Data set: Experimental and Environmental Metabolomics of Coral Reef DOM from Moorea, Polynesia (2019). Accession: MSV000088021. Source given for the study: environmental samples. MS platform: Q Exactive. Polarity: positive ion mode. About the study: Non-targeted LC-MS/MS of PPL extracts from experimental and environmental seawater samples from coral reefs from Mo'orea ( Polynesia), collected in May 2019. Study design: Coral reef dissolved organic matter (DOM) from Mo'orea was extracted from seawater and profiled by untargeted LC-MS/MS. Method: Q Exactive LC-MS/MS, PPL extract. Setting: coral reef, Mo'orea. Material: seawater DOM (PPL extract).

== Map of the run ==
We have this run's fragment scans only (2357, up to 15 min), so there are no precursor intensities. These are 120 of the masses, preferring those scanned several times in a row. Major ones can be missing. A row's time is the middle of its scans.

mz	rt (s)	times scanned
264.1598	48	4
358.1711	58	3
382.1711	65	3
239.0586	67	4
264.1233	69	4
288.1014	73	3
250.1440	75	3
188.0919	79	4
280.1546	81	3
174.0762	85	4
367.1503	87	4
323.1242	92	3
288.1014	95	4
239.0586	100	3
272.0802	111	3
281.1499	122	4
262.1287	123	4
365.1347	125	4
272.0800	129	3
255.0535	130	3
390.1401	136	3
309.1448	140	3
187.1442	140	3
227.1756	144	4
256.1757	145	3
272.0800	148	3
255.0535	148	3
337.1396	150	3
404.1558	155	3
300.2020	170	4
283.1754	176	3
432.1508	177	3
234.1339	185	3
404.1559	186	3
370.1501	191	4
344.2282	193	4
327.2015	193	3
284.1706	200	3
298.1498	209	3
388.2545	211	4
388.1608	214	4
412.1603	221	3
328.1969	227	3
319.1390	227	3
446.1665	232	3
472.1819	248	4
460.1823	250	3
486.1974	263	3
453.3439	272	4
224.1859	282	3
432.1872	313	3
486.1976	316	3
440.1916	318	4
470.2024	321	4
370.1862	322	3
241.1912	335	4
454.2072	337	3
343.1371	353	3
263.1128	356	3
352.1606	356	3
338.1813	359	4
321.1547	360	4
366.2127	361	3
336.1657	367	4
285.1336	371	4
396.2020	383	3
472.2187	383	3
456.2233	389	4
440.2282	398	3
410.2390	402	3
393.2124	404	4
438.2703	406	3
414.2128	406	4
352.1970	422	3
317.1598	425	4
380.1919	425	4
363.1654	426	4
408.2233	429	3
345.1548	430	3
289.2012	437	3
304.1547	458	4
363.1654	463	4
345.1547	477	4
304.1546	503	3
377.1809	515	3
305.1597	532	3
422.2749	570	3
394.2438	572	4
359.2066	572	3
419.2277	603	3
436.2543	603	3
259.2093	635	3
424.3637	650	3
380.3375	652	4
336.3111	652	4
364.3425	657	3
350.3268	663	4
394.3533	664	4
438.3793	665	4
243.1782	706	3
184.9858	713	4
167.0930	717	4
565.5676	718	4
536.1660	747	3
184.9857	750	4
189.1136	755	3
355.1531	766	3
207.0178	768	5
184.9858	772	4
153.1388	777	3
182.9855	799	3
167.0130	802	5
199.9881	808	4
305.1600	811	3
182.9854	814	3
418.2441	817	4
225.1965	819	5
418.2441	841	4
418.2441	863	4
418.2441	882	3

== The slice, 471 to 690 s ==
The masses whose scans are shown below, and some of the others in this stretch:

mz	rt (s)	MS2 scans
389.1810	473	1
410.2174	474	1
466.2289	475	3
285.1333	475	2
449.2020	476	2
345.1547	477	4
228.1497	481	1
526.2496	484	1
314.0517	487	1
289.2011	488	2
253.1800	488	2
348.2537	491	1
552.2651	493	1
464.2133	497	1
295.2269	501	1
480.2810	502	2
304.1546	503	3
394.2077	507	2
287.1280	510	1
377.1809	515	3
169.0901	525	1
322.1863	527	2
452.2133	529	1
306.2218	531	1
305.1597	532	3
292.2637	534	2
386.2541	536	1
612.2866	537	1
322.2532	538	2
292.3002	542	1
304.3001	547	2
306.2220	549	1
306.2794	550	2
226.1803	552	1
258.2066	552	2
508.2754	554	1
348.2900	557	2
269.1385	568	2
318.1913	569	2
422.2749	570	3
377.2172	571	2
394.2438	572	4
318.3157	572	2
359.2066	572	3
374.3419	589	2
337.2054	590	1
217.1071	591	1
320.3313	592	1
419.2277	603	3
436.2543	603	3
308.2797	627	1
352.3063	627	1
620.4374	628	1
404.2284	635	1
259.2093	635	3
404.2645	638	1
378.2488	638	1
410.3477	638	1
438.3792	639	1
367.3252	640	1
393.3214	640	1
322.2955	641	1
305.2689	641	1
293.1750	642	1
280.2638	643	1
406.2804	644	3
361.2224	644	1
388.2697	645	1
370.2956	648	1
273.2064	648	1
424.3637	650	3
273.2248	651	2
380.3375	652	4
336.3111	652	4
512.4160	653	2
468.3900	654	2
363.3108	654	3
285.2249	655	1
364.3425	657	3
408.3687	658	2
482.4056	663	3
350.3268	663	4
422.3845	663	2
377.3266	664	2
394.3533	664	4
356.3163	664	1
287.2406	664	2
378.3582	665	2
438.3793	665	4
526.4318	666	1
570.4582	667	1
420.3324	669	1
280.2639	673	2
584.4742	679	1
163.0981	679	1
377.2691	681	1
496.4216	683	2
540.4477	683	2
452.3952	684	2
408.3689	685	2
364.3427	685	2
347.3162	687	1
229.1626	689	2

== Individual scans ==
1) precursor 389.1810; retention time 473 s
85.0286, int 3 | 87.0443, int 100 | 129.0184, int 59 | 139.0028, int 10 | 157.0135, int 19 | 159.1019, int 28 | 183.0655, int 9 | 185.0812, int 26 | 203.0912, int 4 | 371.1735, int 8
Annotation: The ion is C18H29O9+.
Peaks:
- 87.0443 = C4H7O2+
- 129.0184 = C5H5O4+
- 157.0135 = C6H5O5+
- 159.1019 = C8H15O3+
- 183.0655 = C9H11O4+
- 185.0812 = C9H13O4+
- 203.0912 = C9H15O5+

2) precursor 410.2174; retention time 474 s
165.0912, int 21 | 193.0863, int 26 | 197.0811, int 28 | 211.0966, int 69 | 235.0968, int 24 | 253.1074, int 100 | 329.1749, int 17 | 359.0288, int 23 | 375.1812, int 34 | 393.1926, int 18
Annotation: Likely formula C21H28O7 ([M+NH4]+, ion C21H32NO7+).
Peaks:
- 165.0912 = C10H13O2+
- 193.0863 = C11H13O3+
- 197.0811 = C10H13O4+
- 211.0966 = C11H15O4+
- 235.0968 = C13H15O4+
- 253.1074 = C13H17O5+
- 329.1749 = C20H25O4+
- 375.1812 = C21H27O6+

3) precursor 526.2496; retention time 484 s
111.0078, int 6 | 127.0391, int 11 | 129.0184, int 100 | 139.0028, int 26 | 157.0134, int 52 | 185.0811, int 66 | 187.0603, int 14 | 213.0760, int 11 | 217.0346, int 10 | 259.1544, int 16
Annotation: Likely formula C22H36O13 ([M+NH4]+, ion C22H40NO13+).
Peaks:
- 111.0078 = C5H3O3+
- 127.0391 = C6H7O3+
- 129.0184 = C5H5O4+
- 157.0134 = C6H5O5+
- 185.0811 = C9H13O4+
- 187.0603 = C8H11O5+
- 213.0760 = C10H13O5+
- 217.0346 = C8H9O7+
- 259.1544 = C13H23O5+

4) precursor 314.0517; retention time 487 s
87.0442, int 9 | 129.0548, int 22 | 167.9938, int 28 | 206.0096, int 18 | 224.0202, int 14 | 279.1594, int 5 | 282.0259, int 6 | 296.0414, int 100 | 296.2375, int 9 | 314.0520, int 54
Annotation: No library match. Candidate ion formulas, none certain: C9H14N3NaO6P+, score 0.32; C10H14ClN3NaO5+, score 0.11. Mass differences fit H2O to 296.0414, C6H10O4 to 167.9938. Fragments with one fitting formula: 129.0548 C6H9O3+, 87.0442 C4H7O2+.

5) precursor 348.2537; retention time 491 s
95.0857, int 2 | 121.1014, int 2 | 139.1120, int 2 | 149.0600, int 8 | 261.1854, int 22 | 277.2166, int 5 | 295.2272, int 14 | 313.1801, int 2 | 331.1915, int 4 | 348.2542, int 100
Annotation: The ion is C21H34NO3+.
Peaks:
- 95.0857 = C7H11+
- 121.1014 = C9H13+
- 139.1120 = C9H15O+
- 149.0600 = C9H9O2+
- 261.1854 = C17H25O2+
- 277.2166 = C18H29O2+
- 295.2272 = C18H31O3+
- 348.2542 = precursor

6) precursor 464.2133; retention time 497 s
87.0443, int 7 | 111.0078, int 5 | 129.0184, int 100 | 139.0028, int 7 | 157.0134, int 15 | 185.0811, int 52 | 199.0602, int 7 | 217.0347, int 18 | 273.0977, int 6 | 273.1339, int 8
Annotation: Likely formula C20H30O11 ([M+NH4]+, ion C20H34NO11+). Class: Carboxylic acids and derivatives.
Peaks:
- 87.0443 = C4H7O2+
- 111.0078 = C5H3O3+
- 129.0184 = C5H5O4+
- 157.0134 = C6H5O5+
- 185.0811 = C9H13O4+
- 199.0602 = C9H11O5+
- 217.0347 = C8H9O7+
- 273.0977 = C12H17O7+
- 273.1339 = C13H21O6+

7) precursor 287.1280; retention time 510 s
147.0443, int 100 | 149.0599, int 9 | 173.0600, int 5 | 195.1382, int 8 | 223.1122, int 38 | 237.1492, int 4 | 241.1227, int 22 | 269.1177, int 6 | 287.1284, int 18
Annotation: The ion is C17H19O4+. A better scan would help confirm this.
Peaks:
- 147.0443 = C9H7O2+
- 149.0599 = C9H9O2+
- 173.0600 = C11H9O2+
- 223.1122 = C16H15O+
- 241.1227 = C16H17O2+
- 269.1177 = C17H17O3+
- 287.1284 = precursor

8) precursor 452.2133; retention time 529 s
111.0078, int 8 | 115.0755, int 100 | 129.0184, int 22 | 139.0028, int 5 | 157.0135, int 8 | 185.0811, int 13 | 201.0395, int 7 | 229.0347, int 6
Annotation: Best formula C19H30O11 as [M+NH4]+; not identified further.
Peaks:
- 111.0078 = C5H3O3+
- 115.0755 = C6H11O2+
- 129.0184 = C5H5O4+
- 157.0135 = C6H5O5+
- 185.0811 = C9H13O4+
- 201.0395 = C8H9O6+
- 229.0347 = C9H9O7+

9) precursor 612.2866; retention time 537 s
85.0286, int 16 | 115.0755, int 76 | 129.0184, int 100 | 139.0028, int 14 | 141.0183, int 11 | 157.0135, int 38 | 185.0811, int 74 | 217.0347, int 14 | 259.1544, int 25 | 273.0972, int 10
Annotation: Likely formula C26H42O15 ([M+NH4]+, ion C26H46NO15+). Class: Carboxylic acids and derivatives.
Peaks:
- 85.0286 = C4H5O2+
- 115.0755 = C6H11O2+
- 129.0184 = C5H5O4+
- 141.0183 = C6H5O4+
- 157.0135 = C6H5O5+
- 185.0811 = C9H13O4+
- 217.0347 = C8H9O7+
- 259.1544 = C13H23O5+
- 273.0972 = C12H17O7+

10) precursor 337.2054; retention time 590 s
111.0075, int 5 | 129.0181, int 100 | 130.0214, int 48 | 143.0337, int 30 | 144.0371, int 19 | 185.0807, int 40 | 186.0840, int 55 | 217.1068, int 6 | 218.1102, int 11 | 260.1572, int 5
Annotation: The ion is C15H30NO7+. The selected precursor is its M+1 isotope peak.

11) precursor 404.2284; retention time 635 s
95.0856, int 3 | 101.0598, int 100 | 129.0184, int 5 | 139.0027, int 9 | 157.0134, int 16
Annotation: Formula only (level 4): C19H30O8, [M+NH4]+.
Peaks:
- 101.0598 = C5H9O2+
- 129.0184 = C5H5O4+
- 157.0134 = C6H5O5+

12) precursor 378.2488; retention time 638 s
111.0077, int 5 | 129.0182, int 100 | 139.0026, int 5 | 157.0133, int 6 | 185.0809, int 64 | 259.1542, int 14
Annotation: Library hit: Tributyl citrate; C18H32O7; [M+NH4]+; CCCCOC(=O)CC(O)(CC(=O)OCCCC)C(=O)OCCCC. Class: Carboxylic acids and derivatives.
Peaks:
- 111.0077 = C5H3O3+
- 129.0182 = C5H5O4+
- 157.0133 = C6H5O5+
- 185.0809 = C9H13O4+
- 259.1542 = C13H23O5+

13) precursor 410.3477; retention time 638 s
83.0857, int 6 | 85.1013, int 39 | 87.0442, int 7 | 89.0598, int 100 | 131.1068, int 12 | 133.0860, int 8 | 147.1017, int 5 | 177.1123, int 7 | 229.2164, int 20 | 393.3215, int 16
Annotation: [M+NH4]+ of C21H44O6; a weak lead is 2-[2-[2-[2-(2-undecoxyethoxy)ethoxy]ethoxy]ethoxy]ethanol, CCCCCCCCCCCOCCOCCOCCOCCOCCO or something close to it. Class: Organooxygen compounds.
Peaks:
- 83.0857 = C6H11+
- 85.1013 = C6H13+
- 87.0442 = C4H7O2+
- 131.1068 = C7H15O2+
- 147.1017 = C7H15O3+
- 393.3215 = C21H45O6+

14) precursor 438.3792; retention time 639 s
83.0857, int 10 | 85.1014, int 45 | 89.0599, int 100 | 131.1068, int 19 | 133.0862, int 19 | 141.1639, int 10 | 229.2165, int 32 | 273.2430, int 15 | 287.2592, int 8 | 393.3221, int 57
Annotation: Likely formula C23H48O6 ([M+NH4]+, ion C23H52NO6+). Class: Organooxygen compounds.
Peaks:
- 83.0857 = C6H11+
- 85.1014 = C6H13+
- 131.1068 = C7H15O2+
- 141.1639 = C10H21+
- 229.2165 = C14H29O2+
- 393.3221 = C21H45O6+

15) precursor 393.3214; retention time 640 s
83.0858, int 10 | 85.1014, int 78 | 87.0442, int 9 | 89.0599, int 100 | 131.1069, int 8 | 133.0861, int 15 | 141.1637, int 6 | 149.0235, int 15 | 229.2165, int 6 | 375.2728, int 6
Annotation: Comes out with scan 13, and the two masses fit one molecule, C21H44O6, as [M+NH4]+ there and [M+H]+ here. The ion is then C21H45O6+.
Peaks:
- 83.0858 = C6H11+
- 85.1014 = C6H13+
- 87.0442 = C4H7O2+
- 131.1069 = C7H15O2+
- 141.1637 = C10H21+
- 229.2165 = C14H29O2+

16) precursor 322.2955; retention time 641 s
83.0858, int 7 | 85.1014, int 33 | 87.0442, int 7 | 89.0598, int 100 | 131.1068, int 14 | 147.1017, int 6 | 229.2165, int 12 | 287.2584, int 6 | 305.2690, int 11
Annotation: Likely formula C17H36O4 ([M+NH4]+, ion C17H40NO4+). Class: Organooxygen compounds.
Structure candidates for C17H36O4 [M+NH4]+, most likely first:
- CCCCCCCCCCOCCOCCOCC(C)O (in silico) (0.16)
- not listed (0.84)
Peaks:
- 83.0858 = C6H11+
- 85.1014 = C6H13+
- 87.0442 = C4H7O2+
- 131.1068 = C7H15O2+
- 147.1017 = C7H15O3+
- 229.2165 = C14H29O2+
- 287.2584 = C17H35O3+
- 305.2690 = C17H37O4+

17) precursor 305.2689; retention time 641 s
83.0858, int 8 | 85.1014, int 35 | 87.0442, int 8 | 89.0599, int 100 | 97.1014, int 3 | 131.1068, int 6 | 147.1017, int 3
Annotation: Appears at about the same time as scan 16, and together they fit one molecule, C17H36O4, as [M+NH4]+ there and [M+H]+ here. So this ion is probably C17H37O4+.
Structure candidates for C17H36O4 [M+H]+, most likely first:
- CCCCCCCCCCOCCOCCOCC(C)O (in silico) (0.17)
- CCCCCCCCCCOCCOCCOCCCO (in silico) (0.03)
- not listed (0.80)
Peaks:
- 83.0858 = C6H11+
- 85.1014 = C6H13+
- 87.0442 = C4H7O2+
- 131.1068 = C7H15O2+

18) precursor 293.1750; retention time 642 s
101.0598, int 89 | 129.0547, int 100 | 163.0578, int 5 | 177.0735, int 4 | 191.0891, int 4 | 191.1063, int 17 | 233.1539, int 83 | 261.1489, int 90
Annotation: Likely formula C17H24O4 ([M+H]+, ion C17H25O4+).
Structure candidates for C17H24O4 [M+H]+, most likely first:
- COC(=O)CCCC(=O)c1cc(C(C)C)c(OC)cc1C (0.11)
- methyl 5-(4-ethoxy-2,3,6-trimethylphenyl)-5-oxopentanoate, CCOc1cc(C)c(C(=O)CCCC(=O)OC)c(C)c1C (0.06)
- not listed (0.83)
Peaks:
- 101.0598 = C5H9O2+
- 129.0547 = C6H9O3+
- 191.1063 = C12H15O2+
- 233.1539 = C15H21O2+
- 261.1489 = C16H21O3+

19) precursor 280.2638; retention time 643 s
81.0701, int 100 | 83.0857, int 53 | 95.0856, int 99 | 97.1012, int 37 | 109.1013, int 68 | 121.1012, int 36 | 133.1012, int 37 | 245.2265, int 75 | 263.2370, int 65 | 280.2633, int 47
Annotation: The ion is C18H34NO+. Class: Fatty Acyls.
Peaks:
- 81.0701 = C6H9+
- 83.0857 = C6H11+
- 95.0856 = C7H11+
- 97.1012 = C7H13+
- 109.1013 = C8H13+
- 121.1012 = C9H13+
- 133.1012 = C10H13+
- 245.2265 = C18H29+
- 263.2370 = C18H31O+
- 280.2633 = precursor

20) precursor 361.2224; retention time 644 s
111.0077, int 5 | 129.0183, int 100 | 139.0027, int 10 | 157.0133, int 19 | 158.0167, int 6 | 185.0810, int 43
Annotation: C18H32O7, seen as [M+H]+. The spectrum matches Tributyl citrate, CCCCOC(=O)CC(O)(CC(=O)OCCCC)C(=O)OCCCC (MSI level 2). Belongs to Carboxylic acids and derivatives.
Peaks:
- 111.0077 = C5H3O3+
- 129.0183 = C5H5O4+
- 157.0133 = C6H5O5+
- 185.0810 = C9H13O4+

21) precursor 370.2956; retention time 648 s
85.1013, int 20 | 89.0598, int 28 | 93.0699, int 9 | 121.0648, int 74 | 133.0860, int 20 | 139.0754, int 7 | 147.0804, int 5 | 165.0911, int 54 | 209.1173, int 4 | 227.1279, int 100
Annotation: Likely formula C21H36O4 ([M+NH4]+, ion C21H40NO4+). Class: Phenol ethers.
Structure candidates for C21H36O4 [M+NH4]+, most likely first:
- CCCCCCC(C)(C)c1ccc(OCCOCCOCCO)cc1 (0.29)
- not listed (0.71)
Peaks:
- 85.1013 = C6H13+
- 93.0699 = C7H9+
- 121.0648 = C8H9O+
- 139.0754 = C8H11O2+
- 147.0804 = C10H11O+
- 165.0911 = C10H13O2+
- 227.1279 = C12H19O4+

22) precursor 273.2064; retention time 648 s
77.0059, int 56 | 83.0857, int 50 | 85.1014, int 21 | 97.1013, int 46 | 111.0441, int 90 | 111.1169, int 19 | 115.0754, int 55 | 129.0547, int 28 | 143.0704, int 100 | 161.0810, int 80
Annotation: Likely formula C15H28O4 ([M+H]+, ion C15H29O4+).
Peaks:
- 83.0857 = C6H11+
- 85.1014 = C6H13+
- 97.1013 = C7H13+
- 111.0441 = C6H7O2+
- 111.1169 = C8H15+
- 115.0754 = C6H11O2+
- 129.0547 = C6H9O3+
- 143.0704 = C7H11O3+
- 161.0810 = C7H13O4+

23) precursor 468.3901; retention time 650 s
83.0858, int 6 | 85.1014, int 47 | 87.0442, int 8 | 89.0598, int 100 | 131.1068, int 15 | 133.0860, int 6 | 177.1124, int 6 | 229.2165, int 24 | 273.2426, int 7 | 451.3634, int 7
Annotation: Likely formula C24H50O7 ([M+NH4]+, ion C24H54NO7+). Class: Organooxygen compounds.
Peaks:
- 83.0858 = C6H11+
- 85.1014 = C6H13+
- 87.0442 = C4H7O2+
- 131.1068 = C7H15O2+
- 229.2165 = C14H29O2+
- 451.3634 = C24H51O7+

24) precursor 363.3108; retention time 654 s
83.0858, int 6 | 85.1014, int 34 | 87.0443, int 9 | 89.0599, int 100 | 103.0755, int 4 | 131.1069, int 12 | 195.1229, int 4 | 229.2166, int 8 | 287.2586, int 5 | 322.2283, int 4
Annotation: Likely formula C20H42O5 ([M+H]+, ion C20H43O5+). Class: Organooxygen compounds.
Peaks:
- 83.0858 = C6H11+
- 85.1014 = C6H13+
- 87.0443 = C4H7O2+
- 131.1069 = C7H15O2+
- 229.2166 = C14H29O2+
- 287.2586 = C17H35O3+

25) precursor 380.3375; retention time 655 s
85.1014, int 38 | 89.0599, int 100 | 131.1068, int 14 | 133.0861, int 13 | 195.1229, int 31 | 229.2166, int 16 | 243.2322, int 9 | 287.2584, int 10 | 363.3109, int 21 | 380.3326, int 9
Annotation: Appears at about the same time as scan 24, and the two masses fit one molecule, C20H42O5, as [M+H]+ there and [M+NH4]+ here. [M+NH4]+ of C20H42O5: 3,6,9,12-Tetraoxatetracosan-1-ol, CCCCCCCCCCCCOCCOCCOCCOCCO, or an isomer much like it. Class: Organooxygen compounds.
Structure candidates for C20H42O5 [M+NH4]+, most likely first:
- 3,6,9,12-Tetraoxatetracosan-1-ol, CCCCCCCCCCCCOCCOCCOCCOCCO (0.33)
- CCCCCCCCCCOCCOCCOCC(C)OCC(C)O (in silico) (0.07)
- not listed (0.60)
Peaks:
- 85.1014 = C6H13+
- 131.1068 = C7H15O2+
- 195.1229 = C8H19O5+
- 287.2584 = C17H35O3+
- 363.3109 = C20H43O5+

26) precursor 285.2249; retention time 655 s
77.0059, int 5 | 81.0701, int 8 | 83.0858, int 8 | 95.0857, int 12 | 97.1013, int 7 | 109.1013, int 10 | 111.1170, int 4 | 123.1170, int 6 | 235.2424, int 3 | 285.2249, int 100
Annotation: Likely formula C17H32OS ([M+H]+, ion C17H33OS+).
Peaks:
- 77.0059 = C2H5OS+
- 81.0701 = C6H9+
- 83.0858 = C6H11+
- 95.0857 = C7H11+
- 97.1013 = C7H13+
- 109.1013 = C8H13+
- 111.1170 = C8H15+
- 123.1170 = C9H15+
- 235.2424 = C17H31+
- 285.2249 = precursor

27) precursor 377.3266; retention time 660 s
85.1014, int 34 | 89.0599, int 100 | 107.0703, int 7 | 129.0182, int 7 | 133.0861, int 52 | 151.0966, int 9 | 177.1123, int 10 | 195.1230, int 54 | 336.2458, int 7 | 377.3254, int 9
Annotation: The ion is C21H45O5+. Class: Organooxygen compounds.
Peaks:
- 85.1014 = C6H13+
- 107.0703 = C4H11O3+
- 151.0966 = C6H15O4+
- 195.1230 = C8H19O5+
- 377.3254 = precursor

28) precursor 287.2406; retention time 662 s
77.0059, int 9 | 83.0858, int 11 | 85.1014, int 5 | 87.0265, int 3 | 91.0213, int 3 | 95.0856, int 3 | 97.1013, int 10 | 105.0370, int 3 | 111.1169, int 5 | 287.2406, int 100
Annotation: Likely formula C17H34OS ([M+H]+, ion C17H35OS+).
Peaks:
- 77.0059 = C2H5OS+
- 83.0858 = C6H11+
- 85.1014 = C6H13+
- 87.0265 = C4H7S+
- 91.0213 = C3H7OS+
- 95.0856 = C7H11+
- 97.1013 = C7H13+
- 105.0370 = C4H9OS+
- 111.1169 = C8H15+
- 287.2406 = precursor

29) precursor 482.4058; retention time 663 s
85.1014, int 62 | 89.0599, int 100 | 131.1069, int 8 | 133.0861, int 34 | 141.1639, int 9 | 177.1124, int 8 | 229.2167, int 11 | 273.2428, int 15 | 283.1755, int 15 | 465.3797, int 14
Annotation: Likely formula C25H52O7 ([M+NH4]+, ion C25H56NO7+). Class: Organooxygen compounds.
Peaks:
- 85.1014 = C6H13+
- 131.1069 = C7H15O2+
- 141.1639 = C10H21+
- 229.2167 = C14H29O2+
- 283.1755 = C12H27O7+
- 465.3797 = C25H53O7+

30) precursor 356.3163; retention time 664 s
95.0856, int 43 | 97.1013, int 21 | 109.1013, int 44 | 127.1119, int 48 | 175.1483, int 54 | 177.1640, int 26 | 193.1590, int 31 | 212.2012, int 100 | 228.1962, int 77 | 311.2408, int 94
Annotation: The ion is C21H42NO3+.
Peaks:
- 95.0856 = C7H11+
- 97.1013 = C7H13+
- 109.1013 = C8H13+
- 127.1119 = C8H15O+
- 175.1483 = C13H19+
- 177.1640 = C13H21+
- 193.1590 = C13H21O+
- 212.2012 = C13H26NO+
- 228.1962 = C13H26NO2+

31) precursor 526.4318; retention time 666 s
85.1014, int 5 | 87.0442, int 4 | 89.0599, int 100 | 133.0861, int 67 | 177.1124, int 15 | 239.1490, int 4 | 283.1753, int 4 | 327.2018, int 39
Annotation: Likely formula C27H56O8 ([M+NH4]+, ion C27H60NO8+). Class: Organooxygen compounds.
Structure candidates for C27H56O8 [M+NH4]+, most likely first:
- CCCCCCCCCCCCCOCCOCCOCCOCCOCCOCCOCCO (0.19)
- CCCCCCCCCCCC(C)OCCOCCOCCOCCOCCOCCOCCO (in silico) (0.10)
- not listed (0.71)
Peaks:
- 85.1014 = C6H13+
- 327.2018 = C14H31O8+

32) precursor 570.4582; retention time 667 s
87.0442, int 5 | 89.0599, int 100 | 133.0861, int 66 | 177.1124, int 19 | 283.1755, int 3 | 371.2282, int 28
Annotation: Likely formula C29H60O9 ([M+NH4]+, ion C29H64NO9+). Class: Organooxygen compounds.
Structure candidates for C29H60O9 [M+NH4]+, most likely first:
- CCCCCCCCCCCC(C)OCCOCCOCCOCCOCCOCCOCCOCCO (0.26)
- CCCCCCCCCCCCCOCCOCCOCCOCCOCCOCCOCCOCCO (0.14)
- CCCCCCCCCCC(CC)OCCOCCOCCOCCOCCOCCOCCOCCO (in silico) (0.04)
- CCCCCCC(CCCCCC)OCCOCCOCCOCCOCCOCCOCCOCCO (in silico) (0.03)
- not listed (0.53)
Peaks:
- 87.0442 = C4H7O2+
- 89.0599 = C4H9O2+
- 133.0861 = C6H13O3+
- 177.1124 = C8H17O4+
- 371.2282 = C16H35O9+

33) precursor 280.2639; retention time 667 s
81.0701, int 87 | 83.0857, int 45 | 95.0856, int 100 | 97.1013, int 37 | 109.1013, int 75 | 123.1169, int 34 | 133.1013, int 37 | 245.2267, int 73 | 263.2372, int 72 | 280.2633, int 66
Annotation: The ion is C18H34NO+. Class: Fatty Acyls.
Peaks:
- 81.0701 = C6H9+
- 83.0857 = C6H11+
- 95.0856 = C7H11+
- 97.1013 = C7H13+
- 109.1013 = C8H13+
- 123.1169 = C9H15+
- 133.1013 = C10H13+
- 245.2267 = C18H29+
- 263.2372 = C18H31O+
- 280.2633 = precursor

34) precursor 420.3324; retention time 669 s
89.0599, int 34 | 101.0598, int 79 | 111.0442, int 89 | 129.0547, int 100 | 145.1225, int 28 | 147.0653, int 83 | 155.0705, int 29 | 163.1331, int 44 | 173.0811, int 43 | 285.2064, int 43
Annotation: Likely formula C22H42O6 ([M+NH4]+, ion C22H46NO6+).
Structure candidates for C22H42O6 [M+NH4]+, most likely first:
- CCCCCCCCOC(=O)CCCCC(=O)OCCOCCOCCCC (in silico) (0.13)
- CCCCOCCOCCOC(=O)CCCCC(=O)OCC(CC)CCCC (0.04)
- not listed (0.83)
Peaks:
- 101.0598 = C5H9O2+
- 111.0442 = C6H7O2+
- 129.0547 = C6H9O3+
- 145.1225 = C8H17O2+
- 147.0653 = C6H11O4+
- 155.0705 = C8H11O3+
- 163.1331 = C8H19O3+
- 173.0811 = C8H13O4+

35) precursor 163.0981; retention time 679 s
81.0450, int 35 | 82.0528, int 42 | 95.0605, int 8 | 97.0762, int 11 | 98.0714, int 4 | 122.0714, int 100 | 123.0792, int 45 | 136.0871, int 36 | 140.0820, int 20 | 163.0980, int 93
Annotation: The ion is C8H11N4+.
Peaks:
- 81.0450 = C4H5N2+
- 95.0605 = C5H7N2+
- 97.0762 = C5H9N2+
- 122.0714 = C6H8N3+
- 123.0792 = C6H9N3+•
- 136.0871 = C7H10N3+
- 163.0980 = precursor

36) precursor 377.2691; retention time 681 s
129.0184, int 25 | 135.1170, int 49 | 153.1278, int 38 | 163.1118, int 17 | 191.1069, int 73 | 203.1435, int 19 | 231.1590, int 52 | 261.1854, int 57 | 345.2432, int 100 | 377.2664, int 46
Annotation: The ion is C23H37O4+.
Peaks:
- 129.0184 = C5H5O4+
- 135.1170 = C10H15+
- 153.1278 = C10H17O+
- 163.1118 = C11H15O+
- 191.1069 = C12H15O2+
- 203.1435 = C14H19O+
- 231.1590 = C12H23O4+
- 261.1854 = C17H25O2+
- 345.2432 = C22H33O3+
- 377.2664 = precursor

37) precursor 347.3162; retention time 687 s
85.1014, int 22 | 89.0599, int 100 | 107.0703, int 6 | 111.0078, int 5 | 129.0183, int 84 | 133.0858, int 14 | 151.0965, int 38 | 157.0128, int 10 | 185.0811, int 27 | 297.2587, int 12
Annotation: Likely formula C20H42O4 ([M+H]+, ion C20H43O4+). Class: Organooxygen compounds.
Structure candidates for C20H42O4 [M+H]+, most likely first:
- 2-[2-(2-tetradecoxyethoxy)ethoxy]ethanol, CCCCCCCCCCCCCCOCCOCCOCCO (0.47)
- not listed (0.53)
Peaks:
- 85.1014 = C6H13+
- 107.0703 = C4H11O3+
- 151.0965 = C6H15O4+

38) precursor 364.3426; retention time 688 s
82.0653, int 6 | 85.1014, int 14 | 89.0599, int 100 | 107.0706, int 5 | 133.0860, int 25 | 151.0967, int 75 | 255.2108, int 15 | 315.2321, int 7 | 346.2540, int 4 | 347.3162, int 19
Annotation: Elutes with scan 37, and the two masses fit one molecule, C20H42O4, as [M+H]+ there and [M+NH4]+ here. [M+NH4]+ of C20H42O4; a weak lead is 2-[2-(2-tetradecoxyethoxy)ethoxy]ethanol, CCCCCCCCCCCCCCOCCOCCOCCO or something close to it. Class: Organooxygen compounds.
Peaks:
- 85.1014 = C6H13+
- 107.0706 = C4H11O3+
- 151.0967 = C6H15O4+
- 347.3162 = C20H43O4+

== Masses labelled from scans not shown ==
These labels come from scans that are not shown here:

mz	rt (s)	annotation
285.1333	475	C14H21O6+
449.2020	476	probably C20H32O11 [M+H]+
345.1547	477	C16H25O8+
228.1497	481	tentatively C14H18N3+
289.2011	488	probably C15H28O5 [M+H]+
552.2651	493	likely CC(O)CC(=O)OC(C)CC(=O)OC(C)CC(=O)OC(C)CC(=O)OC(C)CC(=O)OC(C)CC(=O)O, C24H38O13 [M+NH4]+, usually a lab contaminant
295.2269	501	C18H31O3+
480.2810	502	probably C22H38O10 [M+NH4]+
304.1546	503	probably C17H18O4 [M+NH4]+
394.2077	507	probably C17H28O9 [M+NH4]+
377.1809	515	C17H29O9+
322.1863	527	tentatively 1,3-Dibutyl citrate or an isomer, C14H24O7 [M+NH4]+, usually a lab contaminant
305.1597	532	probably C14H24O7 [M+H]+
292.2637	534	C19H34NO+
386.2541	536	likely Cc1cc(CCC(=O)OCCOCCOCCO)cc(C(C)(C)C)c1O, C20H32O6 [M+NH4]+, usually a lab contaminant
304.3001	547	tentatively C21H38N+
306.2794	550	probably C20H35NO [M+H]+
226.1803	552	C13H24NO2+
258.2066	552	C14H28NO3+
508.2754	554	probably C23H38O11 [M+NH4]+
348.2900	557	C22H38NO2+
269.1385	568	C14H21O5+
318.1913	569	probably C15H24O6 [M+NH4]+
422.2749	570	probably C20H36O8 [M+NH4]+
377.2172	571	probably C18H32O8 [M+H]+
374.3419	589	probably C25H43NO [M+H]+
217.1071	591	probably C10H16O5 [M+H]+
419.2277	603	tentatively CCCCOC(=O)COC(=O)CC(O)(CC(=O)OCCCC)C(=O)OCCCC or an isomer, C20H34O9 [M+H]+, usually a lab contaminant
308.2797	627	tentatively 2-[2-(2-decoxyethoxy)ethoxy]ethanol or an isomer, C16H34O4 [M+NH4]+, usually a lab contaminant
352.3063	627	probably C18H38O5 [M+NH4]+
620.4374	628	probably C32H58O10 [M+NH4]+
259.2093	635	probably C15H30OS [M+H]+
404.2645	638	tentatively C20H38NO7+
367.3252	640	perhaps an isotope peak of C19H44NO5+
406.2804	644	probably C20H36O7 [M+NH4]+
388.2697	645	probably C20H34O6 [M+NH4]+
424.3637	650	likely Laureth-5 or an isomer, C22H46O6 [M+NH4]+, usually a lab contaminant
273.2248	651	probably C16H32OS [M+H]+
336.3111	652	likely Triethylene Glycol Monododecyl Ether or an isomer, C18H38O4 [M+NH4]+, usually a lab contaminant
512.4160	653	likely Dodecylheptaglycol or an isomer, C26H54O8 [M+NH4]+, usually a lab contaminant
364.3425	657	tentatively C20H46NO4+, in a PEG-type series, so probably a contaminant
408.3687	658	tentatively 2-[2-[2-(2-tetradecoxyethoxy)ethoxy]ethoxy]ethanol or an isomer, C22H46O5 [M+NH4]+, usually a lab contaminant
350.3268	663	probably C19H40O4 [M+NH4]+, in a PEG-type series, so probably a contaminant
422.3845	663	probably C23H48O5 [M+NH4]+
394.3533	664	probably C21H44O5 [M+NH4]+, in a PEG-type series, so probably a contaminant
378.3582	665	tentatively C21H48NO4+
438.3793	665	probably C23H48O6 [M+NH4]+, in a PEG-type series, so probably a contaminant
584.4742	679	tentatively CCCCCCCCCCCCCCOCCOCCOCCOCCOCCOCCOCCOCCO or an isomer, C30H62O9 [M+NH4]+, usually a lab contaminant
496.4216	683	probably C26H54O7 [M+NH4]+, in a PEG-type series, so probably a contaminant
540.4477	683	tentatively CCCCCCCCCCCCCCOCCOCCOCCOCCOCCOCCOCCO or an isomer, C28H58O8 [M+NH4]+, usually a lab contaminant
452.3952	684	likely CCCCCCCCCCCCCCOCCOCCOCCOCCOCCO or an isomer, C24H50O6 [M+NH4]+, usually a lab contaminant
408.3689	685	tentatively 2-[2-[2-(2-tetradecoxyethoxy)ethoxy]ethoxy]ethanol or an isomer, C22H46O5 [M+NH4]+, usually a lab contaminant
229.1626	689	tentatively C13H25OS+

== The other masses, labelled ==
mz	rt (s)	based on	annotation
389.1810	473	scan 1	C18H29O9+
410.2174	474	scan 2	probably C21H28O7 [M+NH4]+
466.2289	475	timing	probably [M+NH4]+ of the molecule that gives 449.2020 (C20H32O11)
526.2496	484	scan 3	probably C22H36O13 [M+NH4]+
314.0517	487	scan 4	unassigned
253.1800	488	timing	probably [M+H-2H2O]+ of the molecule that gives 289.2011 (C15H28O5)
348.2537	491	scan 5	C21H34NO3+
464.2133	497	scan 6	probably C20H30O11 [M+NH4]+
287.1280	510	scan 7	probably C17H19O4+
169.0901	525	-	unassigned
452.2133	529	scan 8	probably C19H30O11 [M+NH4]+
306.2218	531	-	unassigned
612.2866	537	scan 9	probably C26H42O15 [M+NH4]+
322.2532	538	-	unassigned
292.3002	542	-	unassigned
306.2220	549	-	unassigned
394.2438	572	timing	probably [M+NH4]+ of the molecule that gives 377.2172 (C18H32O8)
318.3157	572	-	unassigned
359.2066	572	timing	probably [M+H-H2O]+ of the molecule that gives 377.2172 (C18H32O8)
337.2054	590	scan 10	perhaps an isotope peak of C15H30NO7+
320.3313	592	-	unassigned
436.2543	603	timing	probably [M+NH4]+ of the molecule that gives 419.2277 (C20H34O9), usually a lab contaminant
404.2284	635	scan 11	probably C19H30O8 [M+NH4]+
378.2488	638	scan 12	putatively Tributyl citrate, C18H32O7 [M+NH4]+, usually a lab contaminant
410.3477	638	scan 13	tentatively 2-[2-[2-[2-(2-undecoxyethoxy)ethoxy]ethoxy]ethoxy]ethanol or an isomer, C21H44O6 [M+NH4]+, usually a lab contaminant
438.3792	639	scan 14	probably C23H48O6 [M+NH4]+, in a PEG-type series, so probably a contaminant
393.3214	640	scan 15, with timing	probably [M+H]+ of the molecule that gives 410.3477 (C21H44O6), usually a lab contaminant
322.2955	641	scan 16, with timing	probably [M+NH4]+ of the molecule that gives 305.2689 (C17H36O4)
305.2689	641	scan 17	probably C17H36O4 [M+H]+
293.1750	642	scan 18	probably C17H24O4 [M+H]+
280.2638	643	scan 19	C18H34NO+
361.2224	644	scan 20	putatively Tributyl citrate, C18H32O7 [M+H]+, usually a lab contaminant
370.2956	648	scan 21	probably C21H36O4 [M+NH4]+
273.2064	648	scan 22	probably C15H28O4 [M+H]+
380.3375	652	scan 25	3,6,9,12-Tetraoxatetracosan-1-ol or an isomer, C20H42O5 [M+NH4]+, usually a lab contaminant
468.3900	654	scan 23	probably C24H50O7 [M+NH4]+, in a PEG-type series, so probably a contaminant
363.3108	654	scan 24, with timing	probably [M+H]+ of the molecule that gives 380.3375 (3,6,9,12-Tetraoxatetracosan-1-ol or an isomer), usually a lab contaminant
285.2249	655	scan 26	probably C17H32OS [M+H]+
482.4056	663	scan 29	probably C25H52O7 [M+NH4]+, in a PEG-type series, so probably a contaminant
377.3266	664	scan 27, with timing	probably [M+H]+ of the molecule that gives 394.3533 (C21H44O5), in a PEG-type series, so probably a contaminant
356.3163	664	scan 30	C21H42NO3+
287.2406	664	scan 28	probably C17H34OS [M+H]+
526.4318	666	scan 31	probably C27H56O8 [M+NH4]+, in a PEG-type series, so probably a contaminant
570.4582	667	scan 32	probably C29H60O9 [M+NH4]+, in a PEG-type series, so probably a contaminant
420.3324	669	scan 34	probably C22H42O6 [M+NH4]+
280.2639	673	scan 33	C18H34NO+
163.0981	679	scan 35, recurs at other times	C8H11N4+ (perhaps background, or a peak's tail)
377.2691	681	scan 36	C23H37O4+
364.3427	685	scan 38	tentatively 2-[2-(2-tetradecoxyethoxy)ethoxy]ethanol or an isomer, C20H42O4 [M+NH4]+, usually a lab contaminant
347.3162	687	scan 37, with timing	probably [M+H]+ of the molecule that gives 364.3427 (tentatively 2-[2-(2-tetradecoxyethoxy)ethoxy]ethanol or an isomer), usually a lab contaminant

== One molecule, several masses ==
- At 476 s, 2 masses probably come from one molecule, C20H32O11: 449.2020 [M+H]+ and 466.2289 [M+NH4]+.
- At 488 s, 2 masses probably come from one molecule, C15H28O5: 289.2011 [M+H]+ and 253.1800 [M+H-2H2O]+.
- At 571 s, 3 masses probably come from one molecule, C18H32O8: 377.2172 [M+H]+, 394.2438 [M+NH4]+ and 359.2066 [M+H-H2O]+.
- At 603 s, 2 masses probably come from one molecule, tentatively CCCCOC(=O)COC(=O)CC(O)(CC(=O)OCCCC)C(=O)OCCCC or an isomer (C20H34O9), usually a lab contaminant: 419.2277 [M+H]+ and 436.2543 [M+NH4]+.
- At 638 s, 2 masses probably come from one molecule, tentatively 2-[2-[2-[2-(2-undecoxyethoxy)ethoxy]ethoxy]ethoxy]ethanol or an isomer (C21H44O6), usually a lab contaminant: 410.3477 [M+NH4]+ and 393.3214 [M+H]+.
- At 641 s, 2 masses probably come from one molecule, C17H36O4: 305.2689 [M+H]+ and 322.2955 [M+NH4]+.
- At 652 s, 2 masses probably come from one molecule, 3,6,9,12-Tetraoxatetracosan-1-ol or an isomer (C20H42O5), usually a lab contaminant: 380.3375 [M+NH4]+ and 363.3108 [M+H]+.
- At 664 s, 2 masses probably come from one molecule, C21H44O5, in a PEG-type series, so probably a contaminant: 394.3533 [M+NH4]+ and 377.3266 [M+H]+.
- At 685 s, 2 masses probably come from one molecule, tentatively 2-[2-(2-tetradecoxyethoxy)ethoxy]ethanol or an isomer (C20H42O4), usually a lab contaminant: 364.3427 [M+NH4]+ and 347.3162 [M+H]+.